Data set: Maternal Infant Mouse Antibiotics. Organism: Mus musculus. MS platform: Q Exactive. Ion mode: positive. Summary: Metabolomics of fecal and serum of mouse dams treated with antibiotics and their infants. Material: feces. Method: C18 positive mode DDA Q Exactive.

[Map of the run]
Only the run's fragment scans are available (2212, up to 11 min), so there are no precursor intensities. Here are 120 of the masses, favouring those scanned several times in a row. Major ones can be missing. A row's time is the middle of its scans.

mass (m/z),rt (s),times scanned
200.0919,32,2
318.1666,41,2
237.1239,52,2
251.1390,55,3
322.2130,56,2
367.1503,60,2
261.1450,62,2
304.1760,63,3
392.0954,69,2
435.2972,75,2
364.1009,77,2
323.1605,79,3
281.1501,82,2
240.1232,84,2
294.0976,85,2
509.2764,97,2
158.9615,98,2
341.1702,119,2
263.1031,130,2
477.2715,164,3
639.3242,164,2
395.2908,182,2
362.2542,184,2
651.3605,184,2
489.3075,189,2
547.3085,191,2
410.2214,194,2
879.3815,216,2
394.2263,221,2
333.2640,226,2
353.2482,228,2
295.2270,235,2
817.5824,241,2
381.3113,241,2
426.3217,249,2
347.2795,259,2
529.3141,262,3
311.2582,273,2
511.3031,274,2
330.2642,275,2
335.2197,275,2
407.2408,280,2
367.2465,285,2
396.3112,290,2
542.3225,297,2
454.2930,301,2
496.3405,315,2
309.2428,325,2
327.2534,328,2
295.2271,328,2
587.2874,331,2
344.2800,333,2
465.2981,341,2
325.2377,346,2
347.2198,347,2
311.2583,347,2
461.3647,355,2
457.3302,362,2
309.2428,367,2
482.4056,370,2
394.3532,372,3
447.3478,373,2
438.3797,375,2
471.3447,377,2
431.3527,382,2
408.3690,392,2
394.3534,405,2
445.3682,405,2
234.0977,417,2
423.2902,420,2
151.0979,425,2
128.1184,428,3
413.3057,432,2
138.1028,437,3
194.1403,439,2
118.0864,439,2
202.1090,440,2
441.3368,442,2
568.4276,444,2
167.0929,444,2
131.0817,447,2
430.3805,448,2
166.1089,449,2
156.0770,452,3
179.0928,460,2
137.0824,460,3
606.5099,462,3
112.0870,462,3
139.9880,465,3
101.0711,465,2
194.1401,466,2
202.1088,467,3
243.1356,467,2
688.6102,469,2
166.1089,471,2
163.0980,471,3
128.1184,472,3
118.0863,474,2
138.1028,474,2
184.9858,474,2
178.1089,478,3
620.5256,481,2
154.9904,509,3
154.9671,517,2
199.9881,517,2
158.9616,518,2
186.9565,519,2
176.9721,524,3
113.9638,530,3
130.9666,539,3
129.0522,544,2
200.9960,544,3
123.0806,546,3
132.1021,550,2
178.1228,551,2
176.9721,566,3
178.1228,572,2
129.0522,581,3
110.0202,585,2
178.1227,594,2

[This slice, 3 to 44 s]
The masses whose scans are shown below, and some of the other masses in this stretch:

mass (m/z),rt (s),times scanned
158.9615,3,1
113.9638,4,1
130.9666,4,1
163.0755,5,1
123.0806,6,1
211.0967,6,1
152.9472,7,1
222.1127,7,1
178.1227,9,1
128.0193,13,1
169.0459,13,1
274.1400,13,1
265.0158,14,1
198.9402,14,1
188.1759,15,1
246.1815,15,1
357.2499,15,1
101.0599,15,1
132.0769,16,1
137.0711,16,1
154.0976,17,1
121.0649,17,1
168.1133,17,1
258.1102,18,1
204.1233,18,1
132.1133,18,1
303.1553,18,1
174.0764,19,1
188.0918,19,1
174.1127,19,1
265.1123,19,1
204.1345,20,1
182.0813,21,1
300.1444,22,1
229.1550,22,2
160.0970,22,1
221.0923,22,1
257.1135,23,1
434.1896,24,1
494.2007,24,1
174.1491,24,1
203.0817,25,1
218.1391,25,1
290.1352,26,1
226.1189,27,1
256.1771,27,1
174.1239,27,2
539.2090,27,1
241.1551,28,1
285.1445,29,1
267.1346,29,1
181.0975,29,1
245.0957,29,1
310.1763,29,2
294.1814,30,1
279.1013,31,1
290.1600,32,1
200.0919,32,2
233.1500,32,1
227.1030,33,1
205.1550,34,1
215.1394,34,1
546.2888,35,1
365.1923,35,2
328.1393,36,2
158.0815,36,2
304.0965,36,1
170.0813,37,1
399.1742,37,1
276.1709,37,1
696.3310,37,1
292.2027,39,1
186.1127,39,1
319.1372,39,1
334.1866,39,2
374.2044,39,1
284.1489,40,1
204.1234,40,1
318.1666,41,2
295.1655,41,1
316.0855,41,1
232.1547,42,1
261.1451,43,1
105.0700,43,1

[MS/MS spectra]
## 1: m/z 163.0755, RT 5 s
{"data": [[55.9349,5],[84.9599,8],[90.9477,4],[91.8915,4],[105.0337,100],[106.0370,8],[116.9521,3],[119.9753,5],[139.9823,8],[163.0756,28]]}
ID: Likely formula C10H10O2 ([M+H]+, ion C10H11O2+).
Chance of each structure for C10H10O2 [M+H]+:
- 13% Benzoylacetone, CC(=O)CC(=O)c1ccccc1
- 11% 1-hexa-1,3,5-triynoxybutan-2-ol, C#CC#CC#COCC(O)CC
- 11% 1-(7-methoxycyclohepta-1,3,4,6-tetraen-1-yl)ethanone, COC1=CC=C=CC=C1C(C)=O
- 8% Allyl benzoate, C=CCOC(=O)c1ccccc1
- 57% something else
Peak assignments:
- 105.0337 = C7H5O+
- 163.0756 = C10H11O2+ (precursor)

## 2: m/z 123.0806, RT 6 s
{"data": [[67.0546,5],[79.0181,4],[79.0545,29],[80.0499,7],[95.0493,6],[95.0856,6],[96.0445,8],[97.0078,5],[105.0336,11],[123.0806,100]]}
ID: Composition C8H11O+; not identified further. May be an in-source fragment.
Peak assignments:
- 67.0546 = C5H7+
- 79.0181 = C5H3O+
- 79.0545 = C6H7+
- 95.0493 = C6H7O+
- 95.0856 = C7H11+
- 123.0806 = C8H11O+ (precursor)

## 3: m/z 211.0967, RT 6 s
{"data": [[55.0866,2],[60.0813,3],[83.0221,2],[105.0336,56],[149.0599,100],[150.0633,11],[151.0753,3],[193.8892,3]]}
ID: Likely formula C11H14O4 ([M+H]+, ion C11H15O4+). Likely class: Benzene and substituted derivatives.
Chance of each structure for C11H14O4 [M+H]+:
- 57% 2-(2-Hydroxyethoxy)ethyl benzoate, O=C(OCCOCCO)c1ccccc1
- 43% something else
Peak assignments:
- 105.0336 = C7H5O+
- 149.0599 = C9H9O2+

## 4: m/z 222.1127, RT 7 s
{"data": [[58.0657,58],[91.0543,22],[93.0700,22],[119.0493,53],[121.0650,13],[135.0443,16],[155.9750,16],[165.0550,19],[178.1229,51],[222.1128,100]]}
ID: Composition C12H16NO3+; not identified further.
Peak assignments:
- 58.0657 = C3H8N+
- 91.0543 = C7H7+
- 93.0700 = C7H9+
- 119.0493 = C8H7O+
- 121.0650 = C8H9O+
- 135.0443 = C8H7O2+
- 165.0550 = C9H9O3+
- 178.1229 = C11H16NO+
- 222.1128 = C12H16NO3+ (precursor)

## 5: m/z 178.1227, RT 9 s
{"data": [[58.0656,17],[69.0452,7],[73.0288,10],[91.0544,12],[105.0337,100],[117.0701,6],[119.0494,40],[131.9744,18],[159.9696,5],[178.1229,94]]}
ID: Composition C11H16NO+; not identified further.
Peak assignments:
- 58.0656 = C3H8N+
- 91.0544 = C7H7+
- 105.0337 = C7H5O+
- 117.0701 = C9H9+
- 119.0494 = C8H7O+
- 178.1229 = C11H16NO+ (precursor)

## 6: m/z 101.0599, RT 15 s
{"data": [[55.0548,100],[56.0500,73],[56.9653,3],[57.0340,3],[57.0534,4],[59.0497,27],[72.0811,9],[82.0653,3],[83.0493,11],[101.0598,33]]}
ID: Likely formula C5H8O2 ([M+H]+, ion C5H9O2+).
Chance of each structure for C5H8O2 [M+H]+:
- 25% 5-valerolactone, O=C1CCCCO1
- 5% 4-pentenoic acid, C=CCCC(=O)O
- 5% Gamma-Valerolactone, CC1CCC(=O)O1
- 3% Glutaraldehyde, O=CCCCC=O
- 62% something else
Peak assignments:
- 55.0548 = C4H7+
- 59.0497 = C3H7O+
- 83.0493 = C5H7O+
- 101.0598 = C5H9O2+ (precursor)

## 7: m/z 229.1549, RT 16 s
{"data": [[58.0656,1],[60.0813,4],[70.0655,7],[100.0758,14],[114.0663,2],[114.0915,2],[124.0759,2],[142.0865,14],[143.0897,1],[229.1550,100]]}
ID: Composition C11H21N2O3+; not identified further. Likely class: Carboxylic acids and derivatives.
Peak assignments:
- 58.0656 = C3H8N+
- 60.0813 = C3H10N+
- 70.0655 = C4H8N+
- 100.0758 = C5H10NO+
- 114.0915 = C6H12NO+
- 124.0759 = C7H10NO+
- 142.0865 = C7H12NO2+
- 229.1550 = C11H21N2O3+ (precursor)

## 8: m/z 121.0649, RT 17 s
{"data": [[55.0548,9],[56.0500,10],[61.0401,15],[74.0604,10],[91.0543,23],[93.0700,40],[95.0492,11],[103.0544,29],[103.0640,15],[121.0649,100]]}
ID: Composition C8H9O+; not identified further.
Peak assignments:
- 55.0548 = C4H7+
- 91.0543 = C7H7+
- 93.0700 = C7H9+
- 95.0492 = C6H7O+
- 103.0544 = C8H7+
- 121.0649 = C8H9O+ (precursor)

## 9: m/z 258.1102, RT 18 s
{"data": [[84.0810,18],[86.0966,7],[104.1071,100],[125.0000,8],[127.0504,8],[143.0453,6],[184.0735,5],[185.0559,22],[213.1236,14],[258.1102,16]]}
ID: Composition C8H21NO6P+; not identified further. Likely class: Glycerophospholipids.
Peak assignments:
- 84.0810 = C5H10N+
- 86.0966 = C5H12N+
- 104.1071 = C5H14NO+
- 125.0000 = C2H6O4P+
- 184.0735 = C5H15NO4P+
- 258.1102 = C8H21NO6P+ (precursor)

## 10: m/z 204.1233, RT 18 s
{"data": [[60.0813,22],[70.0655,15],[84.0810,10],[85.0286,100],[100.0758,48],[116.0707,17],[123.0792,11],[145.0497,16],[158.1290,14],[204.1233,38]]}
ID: Composition C9H18NO4+; not identified further.
Peak assignments:
- 60.0813 = C3H10N+
- 70.0655 = C4H8N+
- 84.0810 = C5H10N+
- 85.0286 = C4H5O2+
- 100.0758 = C5H10NO+
- 116.0707 = C5H10NO2+
- 145.0497 = C6H9O4+
- 204.1233 = C9H18NO4+ (precursor)

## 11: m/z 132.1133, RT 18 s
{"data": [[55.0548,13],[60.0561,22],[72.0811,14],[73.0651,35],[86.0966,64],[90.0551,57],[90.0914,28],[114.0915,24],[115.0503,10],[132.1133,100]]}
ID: Likely formula C5H13N3O ([M+H]+, ion C5H14N3O+).

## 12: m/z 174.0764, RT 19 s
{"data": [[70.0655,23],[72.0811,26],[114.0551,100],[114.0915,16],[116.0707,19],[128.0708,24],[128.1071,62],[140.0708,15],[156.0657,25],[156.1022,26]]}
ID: Likely formula C7H11NO4 ([M+H]+, ion C7H12NO4+).
Peak assignments:
- 70.0655 = C4H8N+
- 72.0811 = C4H10N+
- 114.0551 = C5H8NO2+
- 116.0707 = C5H10NO2+
- 128.0708 = C6H10NO2+
- 156.0657 = C7H10NO3+

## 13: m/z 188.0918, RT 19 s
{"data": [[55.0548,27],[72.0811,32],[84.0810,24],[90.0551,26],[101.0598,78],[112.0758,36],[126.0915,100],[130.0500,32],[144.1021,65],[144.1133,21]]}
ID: Likely formula C8H13NO4 ([M+H]+, ion C8H14NO4+).
Peak assignments:
- 55.0548 = C4H7+
- 72.0811 = C4H10N+
- 84.0810 = C5H10N+
- 90.0551 = C3H8NO2+
- 101.0598 = C5H9O2+
- 112.0758 = C6H10NO+
- 126.0915 = C7H12NO+
- 130.0500 = C5H8NO3+
- 144.1021 = C7H14NO2+

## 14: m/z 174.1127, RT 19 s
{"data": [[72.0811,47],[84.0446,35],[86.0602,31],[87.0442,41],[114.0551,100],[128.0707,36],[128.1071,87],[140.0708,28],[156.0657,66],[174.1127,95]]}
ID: Likely formula C8H15NO3 ([M+H]+, ion C8H16NO3+).
Peak assignments:
- 72.0811 = C4H10N+
- 84.0446 = C4H6NO+
- 86.0602 = C4H8NO+
- 87.0442 = C4H7O2+
- 114.0551 = C5H8NO2+
- 128.0707 = C6H10NO2+
- 128.1071 = C7H14NO+
- 140.0708 = C7H10NO2+
- 174.1127 = C8H16NO3+ (precursor)

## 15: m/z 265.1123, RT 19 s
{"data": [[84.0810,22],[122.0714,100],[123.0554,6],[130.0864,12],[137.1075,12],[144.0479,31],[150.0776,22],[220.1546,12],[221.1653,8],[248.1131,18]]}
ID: Composition C12H17N4OS+; not identified further. Likely class: Diazines.
Peak assignments:
- 84.0810 = C5H10N+
- 122.0714 = C6H8N3+
- 123.0554 = C6H7N2O+
- 137.1075 = C8H13N2+
- 144.0479 = C6H10NOS+

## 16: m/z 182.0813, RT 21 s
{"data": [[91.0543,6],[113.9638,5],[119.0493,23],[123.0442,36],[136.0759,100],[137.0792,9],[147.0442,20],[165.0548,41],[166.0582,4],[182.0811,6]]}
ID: Tyrosine, C9H11NO3, [M+H]+, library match (level 2). SMILES NC(Cc1ccc(O)cc1)C(=O)O.
Peak assignments:
- 91.0543 = C7H7+
- 119.0493 = C8H7O+
- 123.0442 = C7H7O2+
- 136.0759 = C8H10NO+
- 147.0442 = C9H7O2+
- 165.0548 = C9H9O3+
- 182.0811 = C9H12NO3+ (precursor)

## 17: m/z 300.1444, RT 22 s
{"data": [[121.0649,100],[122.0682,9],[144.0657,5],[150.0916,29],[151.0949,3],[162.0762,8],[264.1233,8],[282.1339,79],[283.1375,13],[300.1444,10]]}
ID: Likely formula C14H21NO6 ([M+H]+, ion C14H22NO6+).
Chance of each structure for C14H21NO6 [M+H]+:
- 7% OCC1OC(O)(CNCCc2ccc(O)cc2)C(O)C1O (in silico)
- 7% O=C(CNCCc1ccc(O)cc1)C(O)C(O)C(O)CO (in silico)
- 86% something else
Peak assignments:
- 121.0649 = C8H9O+
- 144.0657 = C6H10NO3+
- 150.0916 = C9H12NO+
- 162.0762 = C6H12NO4+
- 264.1233 = C14H18NO4+
- 282.1339 = C14H20NO5+
- 300.1444 = C14H22NO6+ (precursor)

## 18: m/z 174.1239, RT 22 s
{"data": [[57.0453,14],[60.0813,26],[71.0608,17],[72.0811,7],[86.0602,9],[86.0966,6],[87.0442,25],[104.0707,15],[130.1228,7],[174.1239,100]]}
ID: Likely formula C7H15N3O2 ([M+H]+, ion C7H16N3O2+). Likely class: Carboxylic acids and derivatives.
Chance of each structure for C7H15N3O2 [M+H]+:
- 18% CN=C(NC)NCCCC(=O)O (in silico)
- 3% C[N+](C)=C(N)NCCCC(=O)[O-] (in silico)
- 79% something else
Peak assignments:
- 57.0453 = C2H5N2+
- 60.0813 = C3H10N+
- 71.0608 = C3H7N2+
- 72.0811 = C4H10N+
- 86.0602 = C4H8NO+
- 86.0966 = C5H12N+
- 87.0442 = C4H7O2+
- 104.0707 = C4H10NO2+
- 174.1239 = C7H16N3O2+ (precursor)

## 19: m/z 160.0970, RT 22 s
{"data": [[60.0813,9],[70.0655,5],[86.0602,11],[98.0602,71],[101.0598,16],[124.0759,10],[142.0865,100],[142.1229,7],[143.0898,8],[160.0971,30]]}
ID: Composition C7H14NO3+; not identified further. Likely class: Pyrrolidines.
Peak assignments:
- 60.0813 = C3H10N+
- 70.0655 = C4H8N+
- 86.0602 = C4H8NO+
- 98.0602 = C5H8NO+
- 101.0598 = C5H9O2+
- 124.0759 = C7H10NO+
- 142.0865 = C7H12NO2+
- 160.0971 = C7H14NO3+ (precursor)

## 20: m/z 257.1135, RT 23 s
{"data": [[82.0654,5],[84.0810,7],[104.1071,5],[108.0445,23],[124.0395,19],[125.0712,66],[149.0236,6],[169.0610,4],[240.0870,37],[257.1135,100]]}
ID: [M+H]+ of C11H16N2O5; best candidate, uncertain: 1-(beta-Ribofuranosyl)-1,4-dihydronicotinamide, NC(=O)C1=CN(C2OC(CO)C(O)C2O)C=CC1.
Chance of each structure for C11H16N2O5 [M+H]+:
- 51% 1-(beta-Ribofuranosyl)-1,4-dihydronicotinamide, NC(=O)C1=CN(C2OC(CO)C(O)C2O)C=CC1
- 4% O=C(NC1OC(CO)C(O)C1O)C1=CN=CCC1
- 45% something else
Peak assignments:
- 82.0654 = C5H8N+
- 84.0810 = C5H10N+
- 104.1071 = C5H14NO+
- 108.0445 = C6H6NO+
- 124.0395 = C6H6NO2+
- 125.0712 = C6H9N2O+
- 149.0236 = C8H5O3+
- 169.0610 = C7H9N2O3+
- 240.0870 = C11H14NO5+
- 257.1135 = C11H17N2O5+ (precursor)

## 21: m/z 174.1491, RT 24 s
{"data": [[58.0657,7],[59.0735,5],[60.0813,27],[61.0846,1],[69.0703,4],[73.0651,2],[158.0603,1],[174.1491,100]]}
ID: Likely formula C9H19NO2 ([M+H]+, ion C9H20NO2+). Likely class: Carboxylic acids and derivatives.
Chance of each structure for C9H19NO2 [M+H]+:
- 18% 3-methyl-2-(trimethylammonio)pentanoate, CCC(C)C(C(=O)[O-])[N+](C)(C)C
- 11% [(1S)-1-carboxy-3-methylbutyl]-trimethylazanium, CC(C)CC(C(=O)[O-])[N+](C)(C)C
- 71% something else
Peak assignments:
- 58.0657 = C3H8N+
- 60.0813 = C3H10N+
- 69.0703 = C5H9+
- 73.0651 = C4H9O+
- 174.1491 = C9H20NO2+ (precursor)

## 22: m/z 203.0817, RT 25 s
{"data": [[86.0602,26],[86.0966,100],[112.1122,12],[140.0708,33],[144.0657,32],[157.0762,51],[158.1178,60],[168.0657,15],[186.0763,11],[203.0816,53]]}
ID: Composition C11H11N2O2+; not identified further. Another ion of the same compound would help confirm this. Much of the strong signal is not assigned to this ion.

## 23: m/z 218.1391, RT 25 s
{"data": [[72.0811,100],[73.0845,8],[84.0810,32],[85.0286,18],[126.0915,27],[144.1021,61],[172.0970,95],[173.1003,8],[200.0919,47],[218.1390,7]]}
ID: Composition C10H20NO4+; not identified further. Likely class: Carboxylic acids and derivatives.
Peak assignments:
- 72.0811 = C4H10N+
- 84.0810 = C5H10N+
- 85.0286 = C4H5O2+
- 126.0915 = C7H12NO+
- 144.1021 = C7H14NO2+
- 172.0970 = C8H14NO3+
- 218.1390 = C10H20NO4+ (precursor)

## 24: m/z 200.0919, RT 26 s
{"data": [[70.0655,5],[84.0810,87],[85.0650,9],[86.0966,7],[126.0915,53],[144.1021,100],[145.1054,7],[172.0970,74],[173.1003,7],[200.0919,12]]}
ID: Composition C9H14NO4+; not identified further.
Peak assignments:
- 70.0655 = C4H8N+
- 84.0810 = C5H10N+
- 85.0650 = C5H9O+
- 86.0966 = C5H12N+
- 126.0915 = C7H12NO+
- 144.1021 = C7H14NO2+
- 172.0970 = C8H14NO3+
- 200.0919 = C9H14NO4+ (precursor)

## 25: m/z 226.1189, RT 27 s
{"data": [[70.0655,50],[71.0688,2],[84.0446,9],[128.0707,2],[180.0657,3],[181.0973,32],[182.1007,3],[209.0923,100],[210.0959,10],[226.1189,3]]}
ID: Composition C10H16N3O3+; not identified further. Likely class: Carboxylic acids and derivatives.
Peak assignments:
- 70.0655 = C4H8N+
- 84.0446 = C4H6NO+
- 181.0973 = C9H13N2O2+
- 209.0923 = C10H13N2O3+
- 226.1189 = C10H16N3O3+ (precursor)

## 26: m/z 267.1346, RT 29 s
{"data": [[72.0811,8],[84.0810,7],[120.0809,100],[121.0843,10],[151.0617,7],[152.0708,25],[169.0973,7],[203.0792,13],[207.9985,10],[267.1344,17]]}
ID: Best ion formula, uncertain: C13H19N2O4+. Likely class: Carboxylic acids and derivatives.
Peak assignments:
- 72.0811 = C4H10N+
- 84.0810 = C5H10N+
- 120.0809 = C8H10N+
- 152.0708 = C8H10NO2+
- 169.0973 = C8H13N2O2+
- 267.1344 = C13H19N2O4+ (precursor)

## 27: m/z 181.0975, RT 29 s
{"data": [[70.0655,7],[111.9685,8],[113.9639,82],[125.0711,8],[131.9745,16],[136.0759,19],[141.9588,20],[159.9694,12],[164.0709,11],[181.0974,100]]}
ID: Best ion formula, uncertain: C9H13N2O2+. May be an in-source fragment.

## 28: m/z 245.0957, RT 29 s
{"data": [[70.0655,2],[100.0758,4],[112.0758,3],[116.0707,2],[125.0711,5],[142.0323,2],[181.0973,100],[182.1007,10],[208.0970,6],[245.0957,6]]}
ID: [M+H]+ of C10H16N2O3S; a weak lead is Cyclo(L-Pro-OMet), C[S+]([O-])CCC1NC(=O)C2CCCN2C1=O or something close to it. Likely class: Carboxylic acids and derivatives.
Peak assignments:
- 100.0758 = C5H10NO+
- 125.0711 = C6H9N2O+
- 181.0973 = C9H13N2O2+
- 245.0957 = C10H17N2O3S+ (precursor)

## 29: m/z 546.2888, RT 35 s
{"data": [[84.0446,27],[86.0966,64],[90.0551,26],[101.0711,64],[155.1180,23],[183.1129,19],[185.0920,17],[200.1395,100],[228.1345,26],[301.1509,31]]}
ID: Likely formula C22H39N7O9 ([M+H]+, ion C22H40N7O9+).
Peak assignments:
- 84.0446 = C4H6NO+
- 86.0966 = C5H12N+
- 90.0551 = C3H8NO2+
- 101.0711 = C4H9N2O+
- 155.1180 = C8H15N2O+
- 183.1129 = C9H15N2O2+
- 185.0920 = C8H13N2O3+
- 200.1395 = C9H18N3O2+
- 228.1345 = C10H18N3O3+
- 301.1509 = C12H21N4O5+

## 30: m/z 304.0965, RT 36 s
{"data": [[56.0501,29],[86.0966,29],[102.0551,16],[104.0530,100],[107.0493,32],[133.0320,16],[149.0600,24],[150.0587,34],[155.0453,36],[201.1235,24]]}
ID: Likely formula C11H17N3O5S ([M+H]+, ion C11H18N3O5S+). Likely class: Carboxylic acids and derivatives.
Peak assignments:
- 56.0501 = C3H6N+
- 86.0966 = C5H12N+
- 102.0551 = C4H8NO2+
- 104.0530 = C4H10NS+
- 107.0493 = C7H7O+
- 133.0320 = C5H9O2S+
- 149.0600 = C9H9O2+
- 150.0587 = C5H12NO2S+
- 155.0453 = C6H7N2O3+
- 201.1235 = C9H17N2O3+

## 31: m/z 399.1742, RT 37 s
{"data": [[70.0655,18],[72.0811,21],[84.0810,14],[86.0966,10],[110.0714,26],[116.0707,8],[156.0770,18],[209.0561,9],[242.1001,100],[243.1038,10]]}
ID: Likely formula C16H28N2O8 ([M+Na]+, ion C16H28N2NaO8+). Likely class: Carboxylic acids and derivatives. Another ion of the same compound would help confirm this.
Peak assignments:
- 70.0655 = C4H8N+
- 72.0811 = C4H10N+
- 84.0810 = C5H10N+
- 86.0966 = C5H12N+
- 116.0707 = C5H10NO2+
- 209.0561 = C9H9N2O4+
- 242.1001 = C9H17NNaO5+

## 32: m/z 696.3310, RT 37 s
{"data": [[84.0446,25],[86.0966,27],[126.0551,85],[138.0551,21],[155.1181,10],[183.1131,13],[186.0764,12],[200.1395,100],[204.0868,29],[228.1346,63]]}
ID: Likely formula C28H49N5O15 ([M+H]+, ion C28H50N5O15+).
Chance of each structure for C28H49N5O15 [M+H]+:
- 12% CC(=O)NC1C(NC(=O)CC(N)C(=O)NC(CC(C)C)C(=O)NC(C(=O)O)C(C)OC2OC(C)C(O)C(O)C2O)OC(CO)C(O)C1O (in silico)
- 88% something else
Peak assignments:
- 84.0446 = C4H6NO+
- 86.0966 = C5H12N+
- 126.0551 = C6H8NO2+
- 138.0551 = C7H8NO2+
- 155.1181 = C8H15N2O+
- 183.1131 = C9H15N2O2+
- 186.0764 = C8H12NO4+
- 200.1395 = C9H18N3O2+
- 204.0868 = C8H14NO5+
- 228.1346 = C10H18N3O3+

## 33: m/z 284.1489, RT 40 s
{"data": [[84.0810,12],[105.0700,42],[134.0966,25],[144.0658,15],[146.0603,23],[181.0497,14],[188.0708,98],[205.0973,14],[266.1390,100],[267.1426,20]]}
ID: Likely formula C14H21NO5 ([M+H]+, ion C14H22NO5+).
Peak assignments:
- 84.0810 = C5H10N+
- 105.0700 = C8H9+
- 134.0966 = C9H12N+
- 144.0658 = C6H10NO3+
- 146.0603 = C9H8NO+
- 181.0497 = C9H9O4+
- 188.0708 = C11H10NO2+
- 266.1390 = C14H20NO4+

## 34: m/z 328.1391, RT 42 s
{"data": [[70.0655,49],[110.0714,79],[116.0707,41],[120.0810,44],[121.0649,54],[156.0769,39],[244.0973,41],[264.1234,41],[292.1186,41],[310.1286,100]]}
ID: Best ion formula, uncertain: C15H22NO7+.
Peak assignments:
- 70.0655 = C4H8N+
- 116.0707 = C5H10NO2+
- 120.0810 = C8H10N+
- 121.0649 = C8H9O+
- 244.0973 = C14H14NO3+
- 264.1234 = C14H18NO4+
- 292.1186 = C15H18NO5+
- 310.1286 = C15H20NO6+

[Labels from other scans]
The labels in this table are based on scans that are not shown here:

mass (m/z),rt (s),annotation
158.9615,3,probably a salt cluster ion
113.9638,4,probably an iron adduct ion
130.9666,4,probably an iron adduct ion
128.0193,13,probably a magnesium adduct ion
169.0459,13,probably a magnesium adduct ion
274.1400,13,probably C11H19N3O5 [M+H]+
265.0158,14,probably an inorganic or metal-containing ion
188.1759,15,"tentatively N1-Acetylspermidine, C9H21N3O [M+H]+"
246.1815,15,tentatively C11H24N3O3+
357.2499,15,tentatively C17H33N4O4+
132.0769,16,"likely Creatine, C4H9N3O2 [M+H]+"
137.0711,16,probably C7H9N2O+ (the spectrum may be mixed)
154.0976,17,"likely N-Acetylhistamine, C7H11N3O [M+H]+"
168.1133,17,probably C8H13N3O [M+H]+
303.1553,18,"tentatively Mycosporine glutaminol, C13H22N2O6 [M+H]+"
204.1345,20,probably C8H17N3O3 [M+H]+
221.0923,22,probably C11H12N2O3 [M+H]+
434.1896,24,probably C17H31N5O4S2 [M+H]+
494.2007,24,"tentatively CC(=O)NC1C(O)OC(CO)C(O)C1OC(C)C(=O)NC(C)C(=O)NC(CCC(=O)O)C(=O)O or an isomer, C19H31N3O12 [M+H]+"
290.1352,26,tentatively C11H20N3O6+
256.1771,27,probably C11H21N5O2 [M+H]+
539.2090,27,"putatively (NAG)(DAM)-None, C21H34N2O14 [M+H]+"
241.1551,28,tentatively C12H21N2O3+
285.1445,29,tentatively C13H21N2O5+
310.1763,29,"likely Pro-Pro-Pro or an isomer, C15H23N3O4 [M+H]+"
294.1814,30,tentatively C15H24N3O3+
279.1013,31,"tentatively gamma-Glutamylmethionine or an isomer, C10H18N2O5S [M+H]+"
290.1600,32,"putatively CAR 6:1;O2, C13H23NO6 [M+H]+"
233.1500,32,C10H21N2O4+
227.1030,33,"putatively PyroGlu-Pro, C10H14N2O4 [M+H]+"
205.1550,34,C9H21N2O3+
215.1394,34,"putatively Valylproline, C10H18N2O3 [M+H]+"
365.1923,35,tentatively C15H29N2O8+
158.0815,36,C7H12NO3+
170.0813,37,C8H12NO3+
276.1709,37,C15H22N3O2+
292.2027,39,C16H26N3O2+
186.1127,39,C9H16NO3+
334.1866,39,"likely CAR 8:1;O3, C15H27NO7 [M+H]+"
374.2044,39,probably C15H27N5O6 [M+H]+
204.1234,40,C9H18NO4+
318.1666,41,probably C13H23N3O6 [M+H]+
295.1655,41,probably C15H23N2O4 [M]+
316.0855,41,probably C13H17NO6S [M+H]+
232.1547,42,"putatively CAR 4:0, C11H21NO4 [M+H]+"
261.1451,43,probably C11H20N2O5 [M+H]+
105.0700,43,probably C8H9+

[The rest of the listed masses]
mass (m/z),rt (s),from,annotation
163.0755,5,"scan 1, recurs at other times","probably C10H10O2 [M+H]+ (perhaps background, or a peak's tail)"
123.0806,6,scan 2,C8H11O+
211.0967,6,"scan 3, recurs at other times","probably C11H14O4 [M+H]+ (perhaps background, or a peak's tail)"
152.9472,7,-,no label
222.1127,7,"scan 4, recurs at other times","C12H16NO3+ (perhaps background, or a peak's tail)"
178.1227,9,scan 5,C11H16NO+
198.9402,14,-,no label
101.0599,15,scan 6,probably C5H8O2 [M+H]+
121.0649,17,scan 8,C8H9O+
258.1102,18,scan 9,C8H21NO6P+
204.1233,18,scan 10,C9H18NO4+
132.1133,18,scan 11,probably C5H13N3O [M+H]+
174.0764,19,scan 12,probably C7H11NO4 [M+H]+
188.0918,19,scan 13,probably C8H13NO4 [M+H]+
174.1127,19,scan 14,probably C8H15NO3 [M+H]+
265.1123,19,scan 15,C12H17N4OS+
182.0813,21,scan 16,"putatively Tyrosine, C9H11NO3 [M+H]+"
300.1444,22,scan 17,probably C14H21NO6 [M+H]+
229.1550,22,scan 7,C11H21N2O3+
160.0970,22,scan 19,C7H14NO3+
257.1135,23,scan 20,"tentatively 1-(beta-Ribofuranosyl)-1,4-dihydronicotinamide, C11H16N2O5 [M+H]+"
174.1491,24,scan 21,probably C9H19NO2 [M+H]+
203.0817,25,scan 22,probably C11H11N2O2+ (the spectrum may be mixed)
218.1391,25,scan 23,C10H20NO4+
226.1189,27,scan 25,C10H16N3O3+
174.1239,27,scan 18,probably C7H15N3O2 [M+H]+
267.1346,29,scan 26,tentatively C13H19N2O4+
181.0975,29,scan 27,tentatively C9H13N2O2+
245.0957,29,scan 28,"tentatively Cyclo(L-Pro-OMet) or an isomer, C10H16N2O3S [M+H]+"
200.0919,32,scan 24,C9H14NO4+
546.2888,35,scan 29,probably C22H39N7O9 [M+H]+
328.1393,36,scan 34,tentatively C15H22NO7+
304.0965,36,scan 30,probably C11H17N3O5S [M+H]+
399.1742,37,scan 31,probably C16H28N2O8 [M+Na]+
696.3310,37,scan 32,probably C28H49N5O15 [M+H]+
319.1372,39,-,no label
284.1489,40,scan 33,probably C14H21NO5 [M+H]+